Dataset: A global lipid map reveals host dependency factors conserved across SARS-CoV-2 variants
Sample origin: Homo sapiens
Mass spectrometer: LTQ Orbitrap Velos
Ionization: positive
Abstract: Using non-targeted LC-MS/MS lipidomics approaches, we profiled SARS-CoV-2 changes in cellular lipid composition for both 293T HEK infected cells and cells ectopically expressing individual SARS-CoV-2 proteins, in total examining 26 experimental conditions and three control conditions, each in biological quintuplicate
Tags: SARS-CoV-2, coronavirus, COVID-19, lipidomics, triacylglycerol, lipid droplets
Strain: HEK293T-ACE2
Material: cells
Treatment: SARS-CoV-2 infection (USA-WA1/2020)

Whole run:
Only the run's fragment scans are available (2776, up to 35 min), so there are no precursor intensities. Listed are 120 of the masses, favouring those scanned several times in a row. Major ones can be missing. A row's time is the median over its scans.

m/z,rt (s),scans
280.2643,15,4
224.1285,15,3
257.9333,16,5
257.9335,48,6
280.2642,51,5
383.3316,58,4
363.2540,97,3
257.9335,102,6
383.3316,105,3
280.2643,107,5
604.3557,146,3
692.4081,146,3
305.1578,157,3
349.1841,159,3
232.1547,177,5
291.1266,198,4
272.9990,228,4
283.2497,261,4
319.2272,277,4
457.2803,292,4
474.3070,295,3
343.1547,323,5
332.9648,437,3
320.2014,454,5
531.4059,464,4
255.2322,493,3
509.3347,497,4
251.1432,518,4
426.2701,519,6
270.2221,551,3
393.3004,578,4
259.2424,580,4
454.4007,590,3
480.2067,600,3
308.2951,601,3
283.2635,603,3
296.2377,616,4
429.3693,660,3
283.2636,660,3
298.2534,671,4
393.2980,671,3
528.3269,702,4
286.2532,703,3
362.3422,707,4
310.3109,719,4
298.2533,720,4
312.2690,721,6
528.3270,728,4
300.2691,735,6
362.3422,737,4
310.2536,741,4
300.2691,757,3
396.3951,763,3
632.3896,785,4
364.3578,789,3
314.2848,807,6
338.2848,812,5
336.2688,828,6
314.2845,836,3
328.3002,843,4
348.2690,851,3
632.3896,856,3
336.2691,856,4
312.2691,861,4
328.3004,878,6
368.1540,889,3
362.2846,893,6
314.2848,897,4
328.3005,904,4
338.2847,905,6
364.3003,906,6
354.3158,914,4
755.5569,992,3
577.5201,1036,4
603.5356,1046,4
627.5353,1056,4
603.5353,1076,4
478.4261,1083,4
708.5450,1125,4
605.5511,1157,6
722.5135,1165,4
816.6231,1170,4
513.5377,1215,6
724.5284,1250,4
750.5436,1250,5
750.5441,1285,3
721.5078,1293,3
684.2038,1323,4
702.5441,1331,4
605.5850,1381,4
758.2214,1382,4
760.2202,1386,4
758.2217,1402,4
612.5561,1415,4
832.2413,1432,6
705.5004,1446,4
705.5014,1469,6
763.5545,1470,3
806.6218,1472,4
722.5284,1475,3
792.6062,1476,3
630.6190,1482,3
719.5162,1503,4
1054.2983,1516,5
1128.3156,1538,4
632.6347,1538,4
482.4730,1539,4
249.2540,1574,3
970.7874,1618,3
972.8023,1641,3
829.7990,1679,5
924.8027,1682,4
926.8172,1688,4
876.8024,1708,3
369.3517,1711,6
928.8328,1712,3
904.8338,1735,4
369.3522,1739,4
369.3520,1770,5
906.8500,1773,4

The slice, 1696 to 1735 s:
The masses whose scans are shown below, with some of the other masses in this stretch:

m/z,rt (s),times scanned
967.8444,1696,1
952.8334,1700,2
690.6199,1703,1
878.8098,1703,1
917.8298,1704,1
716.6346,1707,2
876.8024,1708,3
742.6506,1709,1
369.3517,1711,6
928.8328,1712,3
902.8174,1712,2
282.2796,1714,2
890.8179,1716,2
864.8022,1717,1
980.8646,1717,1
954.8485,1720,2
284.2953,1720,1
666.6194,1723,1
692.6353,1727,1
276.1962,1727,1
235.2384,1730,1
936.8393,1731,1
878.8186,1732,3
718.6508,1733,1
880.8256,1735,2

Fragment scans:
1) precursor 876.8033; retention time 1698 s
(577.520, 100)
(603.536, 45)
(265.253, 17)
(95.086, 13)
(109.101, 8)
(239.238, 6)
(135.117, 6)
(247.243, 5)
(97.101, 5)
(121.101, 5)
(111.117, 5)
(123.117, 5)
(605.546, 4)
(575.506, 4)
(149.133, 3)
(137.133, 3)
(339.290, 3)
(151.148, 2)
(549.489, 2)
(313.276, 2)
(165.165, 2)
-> Level 3: TG 52:2 | C55H102O6 | [M+NH4]+.
Fragment ions:
- 95.086 C7H11+
- 97.101 C7H13+
- 109.101 C8H13+
- 111.117 C8H15+
- 121.101 C9H13+
- 123.117 C9H15+
- 135.117 C10H15+
- 239.238 C16H31O+
- 247.243 C18H31+
- 265.253 C18H33O+
- 577.520 C37H69O4+
- 603.536 C39H71O4+

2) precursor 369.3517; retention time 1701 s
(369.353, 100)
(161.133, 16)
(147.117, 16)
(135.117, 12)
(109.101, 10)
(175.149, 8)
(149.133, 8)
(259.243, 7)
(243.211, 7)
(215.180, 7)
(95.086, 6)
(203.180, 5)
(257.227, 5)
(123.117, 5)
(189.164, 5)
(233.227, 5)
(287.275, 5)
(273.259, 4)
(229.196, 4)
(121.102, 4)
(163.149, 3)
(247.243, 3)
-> The ion is C27H45+.
Fragment ions:
- 95.086 C7H11+
- 109.101 C8H13+
- 121.102 C9H13+
- 123.117 C9H15+
- 135.117 C10H15+
- 147.117 C11H15+
- 149.133 C11H17+
- 161.133 C12H17+
- 163.149 C12H19+
- 175.149 C13H19+
- 189.164 C14H21+
- 203.180 C15H23+
- 215.180 C16H23+
- 229.196 C17H25+
- 233.227 C17H29+
- 243.211 C18H27+
- 247.243 C18H31+
- 257.227 C19H29+
- 259.243 C19H31+
- 273.259 C20H33+ (C7H12 lost)
- 287.275 C21H35+ (C6H10 lost)
- 369.353 precursor

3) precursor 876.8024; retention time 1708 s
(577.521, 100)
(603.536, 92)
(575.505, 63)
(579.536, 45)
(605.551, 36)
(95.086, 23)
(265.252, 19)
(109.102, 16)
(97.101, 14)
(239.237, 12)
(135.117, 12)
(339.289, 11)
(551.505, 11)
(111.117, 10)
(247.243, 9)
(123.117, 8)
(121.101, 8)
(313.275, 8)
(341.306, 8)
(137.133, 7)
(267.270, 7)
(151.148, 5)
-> Lipid: TG 52:2 (C55H102O6, [M+NH4]+).
Fragment ions:
- 95.086 C7H11+
- 97.101 C7H13+
- 109.102 C8H13+
- 111.117 C8H15+
- 121.101 C9H13+
- 123.117 C9H15+
- 135.117 C10H15+
- 137.133 C10H17+
- 151.148 C11H19+
- 239.237 C16H31O+
- 247.243 C18H31+
- 265.252 C18H33O+
- 267.270 C18H35O+
- 313.275 C19H37O3+
- 339.289 C21H39O3+
- 341.306 C21H41O3+
- 551.505 C35H67O4+
- 575.505 C37H67O4+
- 577.521 C37H69O4+
- 579.536 C37H71O4+
- 603.536 C39H71O4+
- 605.551 C39H73O4+

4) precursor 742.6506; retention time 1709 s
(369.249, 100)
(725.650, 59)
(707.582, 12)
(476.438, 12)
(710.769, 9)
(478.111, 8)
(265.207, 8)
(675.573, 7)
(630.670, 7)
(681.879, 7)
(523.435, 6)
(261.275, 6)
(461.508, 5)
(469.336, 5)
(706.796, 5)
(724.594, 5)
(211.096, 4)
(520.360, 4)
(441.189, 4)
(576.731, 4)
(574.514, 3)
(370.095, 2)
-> Ion formula probably C51H84NO2+. A better scan would help confirm this.

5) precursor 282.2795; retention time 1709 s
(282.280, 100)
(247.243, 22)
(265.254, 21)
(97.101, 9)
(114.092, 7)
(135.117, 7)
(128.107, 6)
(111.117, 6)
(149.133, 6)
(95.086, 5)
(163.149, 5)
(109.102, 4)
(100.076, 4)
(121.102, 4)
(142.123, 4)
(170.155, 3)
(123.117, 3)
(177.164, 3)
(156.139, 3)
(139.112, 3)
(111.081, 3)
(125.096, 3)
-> FA 18:1 amide, C18H35NO, [M+H]+ (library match). The chain is known only by its carbons and double bonds.
Fragment ions:
- 95.086 C7H11+
- 97.101 C7H13+
- 100.076 C5H10NO+
- 109.102 C8H13+
- 111.081 C7H11O+
- 111.117 C8H15+
- 114.092 C6H12NO+
- 121.102 C9H13+
- 123.117 C9H15+
- 125.096 C8H13O+
- 128.107 C7H14NO+
- 135.117 C10H15+
- 139.112 C9H15O+
- 142.123 C8H16NO+
- 149.133 C11H17+
- 156.139 C9H18NO+
- 170.155 C10H20NO+
- 247.243 C18H31+ (H2O + NH3 lost)
- 265.254 C18H33O+ (NH3 lost)
- 282.280 precursor

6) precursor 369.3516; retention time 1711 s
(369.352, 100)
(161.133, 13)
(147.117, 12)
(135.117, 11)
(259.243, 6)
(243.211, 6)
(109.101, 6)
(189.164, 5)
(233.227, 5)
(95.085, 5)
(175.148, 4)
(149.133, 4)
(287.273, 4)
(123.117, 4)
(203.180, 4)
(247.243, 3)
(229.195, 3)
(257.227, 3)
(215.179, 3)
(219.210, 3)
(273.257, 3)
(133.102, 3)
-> The ion is C27H45+.
Fragment ions:
- 95.085 C7H11+
- 109.101 C8H13+
- 123.117 C9H15+
- 133.102 C10H13+
- 135.117 C10H15+
- 147.117 C11H15+
- 149.133 C11H17+
- 161.133 C12H17+
- 175.148 C13H19+
- 189.164 C14H21+
- 203.180 C15H23+
- 215.179 C16H23+
- 219.210 C16H27+
- 229.195 C17H25+
- 233.227 C17H29+
- 243.211 C18H27+
- 247.243 C18H31+
- 257.227 C19H29+
- 259.243 C19H31+
- 287.273 C21H35+ (C6H10 lost)
- 369.352 precursor

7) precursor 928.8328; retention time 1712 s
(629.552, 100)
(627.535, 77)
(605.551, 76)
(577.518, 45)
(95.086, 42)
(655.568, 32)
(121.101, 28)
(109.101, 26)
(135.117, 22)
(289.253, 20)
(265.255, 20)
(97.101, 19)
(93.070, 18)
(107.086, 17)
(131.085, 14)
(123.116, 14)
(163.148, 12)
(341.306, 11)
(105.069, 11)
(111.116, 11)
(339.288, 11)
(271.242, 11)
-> Level 3: TG 56:4 | C59H106O6 | [M+NH4]+.
Fragment ions:
- 93.070 C7H9+
- 95.086 C7H11+
- 97.101 C7H13+
- 105.069 C8H9+
- 107.086 C8H11+
- 109.101 C8H13+
- 111.116 C8H15+
- 121.101 C9H13+
- 123.116 C9H15+
- 131.085 C10H11+
- 135.117 C10H15+
- 163.148 C12H19+
- 289.253 C20H33O+
- 341.306 C21H41O3+
- 605.551 C39H73O4+
- 627.535 C41H71O4+
- 629.552 C41H73O4+
- 655.568 C43H75O4+

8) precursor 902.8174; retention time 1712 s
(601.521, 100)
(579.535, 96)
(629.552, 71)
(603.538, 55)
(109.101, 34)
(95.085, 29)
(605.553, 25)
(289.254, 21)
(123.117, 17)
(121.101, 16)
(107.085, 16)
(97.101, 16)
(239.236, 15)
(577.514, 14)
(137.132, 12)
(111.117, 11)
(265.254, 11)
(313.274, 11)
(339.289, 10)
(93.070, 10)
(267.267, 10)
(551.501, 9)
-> Level 3: TG 54:3 | C57H104O6 | [M+NH4]+.
Fragment ions:
- 93.070 C7H9+
- 95.085 C7H11+
- 97.101 C7H13+
- 107.085 C8H11+
- 109.101 C8H13+
- 111.117 C8H15+
- 121.101 C9H13+
- 123.117 C9H15+
- 137.132 C10H17+
- 265.254 C18H33O+
- 289.254 C20H33O+
- 313.274 C19H37O3+
- 339.289 C21H39O3+
- 579.535 C37H71O4+
- 601.521 C39H69O4+
- 603.538 C39H71O4+
- 605.553 C39H73O4+
- 629.552 C41H73O4+

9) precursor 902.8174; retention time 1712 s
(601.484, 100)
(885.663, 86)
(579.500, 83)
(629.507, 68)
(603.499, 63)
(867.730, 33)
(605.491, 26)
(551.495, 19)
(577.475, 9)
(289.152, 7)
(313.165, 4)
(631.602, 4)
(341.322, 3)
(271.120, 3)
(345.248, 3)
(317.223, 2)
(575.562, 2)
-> Ion formula probably C57H108NO6+. Some main peaks are unassigned, so the spectrum may be mixed.

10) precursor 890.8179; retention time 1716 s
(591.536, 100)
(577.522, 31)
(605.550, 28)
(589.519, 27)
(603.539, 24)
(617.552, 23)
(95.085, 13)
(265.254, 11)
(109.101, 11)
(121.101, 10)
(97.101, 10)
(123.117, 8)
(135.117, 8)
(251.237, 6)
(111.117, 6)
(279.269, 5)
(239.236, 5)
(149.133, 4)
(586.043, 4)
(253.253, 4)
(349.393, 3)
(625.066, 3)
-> triacylglycerol; TG 53:2; C56H104O6; [M+NH4]+.
Fragment ions:
- 95.085 C7H11+
- 97.101 C7H13+
- 109.101 C8H13+
- 111.117 C8H15+
- 121.101 C9H13+
- 123.117 C9H15+
- 135.117 C10H15+
- 251.237 C17H31O+
- 265.254 C18H33O+
- 279.269 C19H35O+
- 577.522 C37H69O4+
- 589.519 C38H69O4+
- 591.536 C38H71O4+
- 605.550 C39H73O4+
- 617.552 C40H73O4+

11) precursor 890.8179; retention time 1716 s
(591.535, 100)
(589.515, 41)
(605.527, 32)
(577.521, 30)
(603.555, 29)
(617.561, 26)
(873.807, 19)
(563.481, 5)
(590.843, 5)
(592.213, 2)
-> The ion is C56H108NO6+. Class: Glycerolipids.
Fragment ions:
- 577.521 C37H69O4+
- 591.535 C38H71O4+

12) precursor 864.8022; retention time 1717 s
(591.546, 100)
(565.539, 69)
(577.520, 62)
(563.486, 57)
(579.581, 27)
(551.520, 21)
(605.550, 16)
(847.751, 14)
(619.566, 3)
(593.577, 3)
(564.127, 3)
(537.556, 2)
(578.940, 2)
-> Ion formula probably C54H106NO6+.

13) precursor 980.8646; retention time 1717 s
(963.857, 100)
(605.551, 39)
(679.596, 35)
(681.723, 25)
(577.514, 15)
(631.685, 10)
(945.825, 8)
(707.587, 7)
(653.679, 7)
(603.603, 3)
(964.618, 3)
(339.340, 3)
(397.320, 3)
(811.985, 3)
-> Ion formula probably C63H114NO6+.

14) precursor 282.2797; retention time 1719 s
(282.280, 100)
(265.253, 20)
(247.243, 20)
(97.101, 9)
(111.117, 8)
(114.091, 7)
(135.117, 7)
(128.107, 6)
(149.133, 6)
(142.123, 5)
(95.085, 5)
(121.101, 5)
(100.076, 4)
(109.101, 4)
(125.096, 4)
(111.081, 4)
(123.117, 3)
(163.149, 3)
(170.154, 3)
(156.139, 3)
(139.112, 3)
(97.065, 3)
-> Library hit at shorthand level: FA 18:1 amide | C18H35NO | [M+H]+.
Fragment ions:
- 95.085 C7H11+
- 97.065 C6H9O+
- 97.101 C7H13+
- 100.076 C5H10NO+
- 109.101 C8H13+
- 111.081 C7H11O+
- 111.117 C8H15+
- 114.091 C6H12NO+
- 121.101 C9H13+
- 123.117 C9H15+
- 125.096 C8H13O+
- 128.107 C7H14NO+
- 135.117 C10H15+
- 139.112 C9H15O+
- 142.123 C8H16NO+
- 149.133 C11H17+
- 156.139 C9H18NO+
- 170.154 C10H20NO+
- 247.243 C18H31+ (H2O + NH3 lost)
- 265.253 C18H33O+ (NH3 lost)
- 282.280 precursor

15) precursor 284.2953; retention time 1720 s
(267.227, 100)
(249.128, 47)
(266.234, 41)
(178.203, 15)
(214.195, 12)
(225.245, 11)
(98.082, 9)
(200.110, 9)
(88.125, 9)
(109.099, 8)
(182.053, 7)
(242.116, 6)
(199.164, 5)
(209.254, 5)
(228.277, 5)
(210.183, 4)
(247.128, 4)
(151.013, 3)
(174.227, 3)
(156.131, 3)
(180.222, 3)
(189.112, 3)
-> Ion formula probably C18H38NO+. Some main peaks are unassigned, so the spectrum may be mixed.

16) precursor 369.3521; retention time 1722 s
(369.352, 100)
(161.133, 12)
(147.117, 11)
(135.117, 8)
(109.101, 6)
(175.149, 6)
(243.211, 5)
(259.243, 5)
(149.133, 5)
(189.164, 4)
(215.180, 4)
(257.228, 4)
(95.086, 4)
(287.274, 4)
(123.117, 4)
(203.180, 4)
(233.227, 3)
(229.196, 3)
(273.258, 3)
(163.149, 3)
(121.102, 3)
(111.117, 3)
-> The ion is C27H45+.
Fragment ions:
- 95.086 C7H11+
- 109.101 C8H13+
- 111.117 C8H15+
- 121.102 C9H13+
- 123.117 C9H15+
- 135.117 C10H15+
- 147.117 C11H15+
- 149.133 C11H17+
- 161.133 C12H17+
- 163.149 C12H19+
- 175.149 C13H19+
- 189.164 C14H21+
- 203.180 C15H23+
- 215.180 C16H23+
- 229.196 C17H25+
- 233.227 C17H29+
- 243.211 C18H27+
- 257.228 C19H29+
- 259.243 C19H31+
- 273.258 C20H33+ (C7H12 lost)
- 287.274 C21H35+ (C6H10 lost)
- 369.352 precursor

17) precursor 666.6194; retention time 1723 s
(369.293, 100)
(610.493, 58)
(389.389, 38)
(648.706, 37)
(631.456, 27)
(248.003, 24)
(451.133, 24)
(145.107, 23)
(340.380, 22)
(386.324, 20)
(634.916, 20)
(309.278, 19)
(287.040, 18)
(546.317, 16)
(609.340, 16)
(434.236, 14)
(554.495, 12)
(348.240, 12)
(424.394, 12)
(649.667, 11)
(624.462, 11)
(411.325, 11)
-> Ion formula probably C45H80NO2+. A better scan would help confirm this.

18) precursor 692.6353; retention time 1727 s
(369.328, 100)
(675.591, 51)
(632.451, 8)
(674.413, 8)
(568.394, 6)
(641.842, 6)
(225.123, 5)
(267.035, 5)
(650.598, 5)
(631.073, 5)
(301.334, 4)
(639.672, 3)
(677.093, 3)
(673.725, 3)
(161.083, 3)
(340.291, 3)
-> Ion formula probably C47H82NO2+. A better scan would help confirm this.

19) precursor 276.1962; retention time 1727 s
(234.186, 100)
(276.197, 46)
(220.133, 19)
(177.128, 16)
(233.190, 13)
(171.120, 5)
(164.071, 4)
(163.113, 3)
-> The ion is C17H26NO2+.
Fragment ions:
- 177.128 C12H17O+ (C5H9NO lost)
- 220.133 C13H18NO2+ (C4H8 lost)
- 233.190 C16H25O+ (HNCO lost)
- 234.186 C15H24NO+ (C2H2O lost)
- 276.197 precursor

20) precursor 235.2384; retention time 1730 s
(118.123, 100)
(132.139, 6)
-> Ion formula probably C12H31N2O2+.
Fragment ions:
- 118.123 C6H16NO+
- 132.139 C7H18NO+

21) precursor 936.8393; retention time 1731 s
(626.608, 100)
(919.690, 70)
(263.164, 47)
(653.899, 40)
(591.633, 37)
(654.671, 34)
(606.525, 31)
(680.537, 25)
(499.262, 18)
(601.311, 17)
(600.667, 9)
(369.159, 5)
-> Ion formula probably C61H110NO5+. A better scan would help confirm this.

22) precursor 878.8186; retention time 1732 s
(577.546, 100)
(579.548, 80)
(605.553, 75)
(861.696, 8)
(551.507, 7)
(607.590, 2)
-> Lipid: TG 52:1 (C55H104O6, [M+NH4]+).
Fragment ions:
- 605.553 C39H73O4+

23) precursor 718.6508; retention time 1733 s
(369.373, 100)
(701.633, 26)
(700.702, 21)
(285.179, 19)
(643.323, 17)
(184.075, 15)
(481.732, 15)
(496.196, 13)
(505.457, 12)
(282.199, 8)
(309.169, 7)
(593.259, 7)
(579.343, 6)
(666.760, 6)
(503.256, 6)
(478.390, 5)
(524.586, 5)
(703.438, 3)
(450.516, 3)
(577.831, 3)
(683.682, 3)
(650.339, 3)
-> Ion formula probably C49H84NO2+. A better scan would help confirm this.

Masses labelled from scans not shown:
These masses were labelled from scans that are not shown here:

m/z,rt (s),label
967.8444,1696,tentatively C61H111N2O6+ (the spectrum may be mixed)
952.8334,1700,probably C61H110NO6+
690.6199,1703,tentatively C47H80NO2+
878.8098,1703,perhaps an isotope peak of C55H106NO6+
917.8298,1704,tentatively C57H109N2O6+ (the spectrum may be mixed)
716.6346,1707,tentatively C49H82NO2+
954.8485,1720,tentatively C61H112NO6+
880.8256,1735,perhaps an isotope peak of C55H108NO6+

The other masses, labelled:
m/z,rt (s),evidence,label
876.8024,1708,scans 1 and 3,"TG 52:2, C55H102O6 [M+NH4]+"
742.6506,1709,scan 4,tentatively C51H84NO2+
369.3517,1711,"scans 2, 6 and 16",C27H45+
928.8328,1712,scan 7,"TG 56:4, C59H106O6 [M+NH4]+"
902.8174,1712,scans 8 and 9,"TG 54:3, C57H104O6 [M+NH4]+"
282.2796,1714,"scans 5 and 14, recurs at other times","putatively FA 18:1 amide, C18H35NO [M+H]+, usually a lab contaminant (perhaps background, or a peak's tail)"
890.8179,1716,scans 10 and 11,"TG 53:2, C56H104O6 [M+NH4]+"
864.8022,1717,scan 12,tentatively C54H106NO6+
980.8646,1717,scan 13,tentatively C63H114NO6+
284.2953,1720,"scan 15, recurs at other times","tentatively C18H38NO+ (the spectrum may be mixed) (perhaps background, or a peak's tail)"
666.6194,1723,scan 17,tentatively C45H80NO2+
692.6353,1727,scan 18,tentatively C47H82NO2+
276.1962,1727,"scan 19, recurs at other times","C17H26NO2+ (perhaps background, or a peak's tail)"
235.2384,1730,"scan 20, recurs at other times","tentatively C12H31N2O2+ (perhaps background, or a peak's tail)"
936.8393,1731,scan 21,tentatively C61H110NO5+
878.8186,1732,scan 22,"TG 52:1, C55H104O6 [M+NH4]+"
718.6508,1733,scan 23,tentatively C49H84NO2+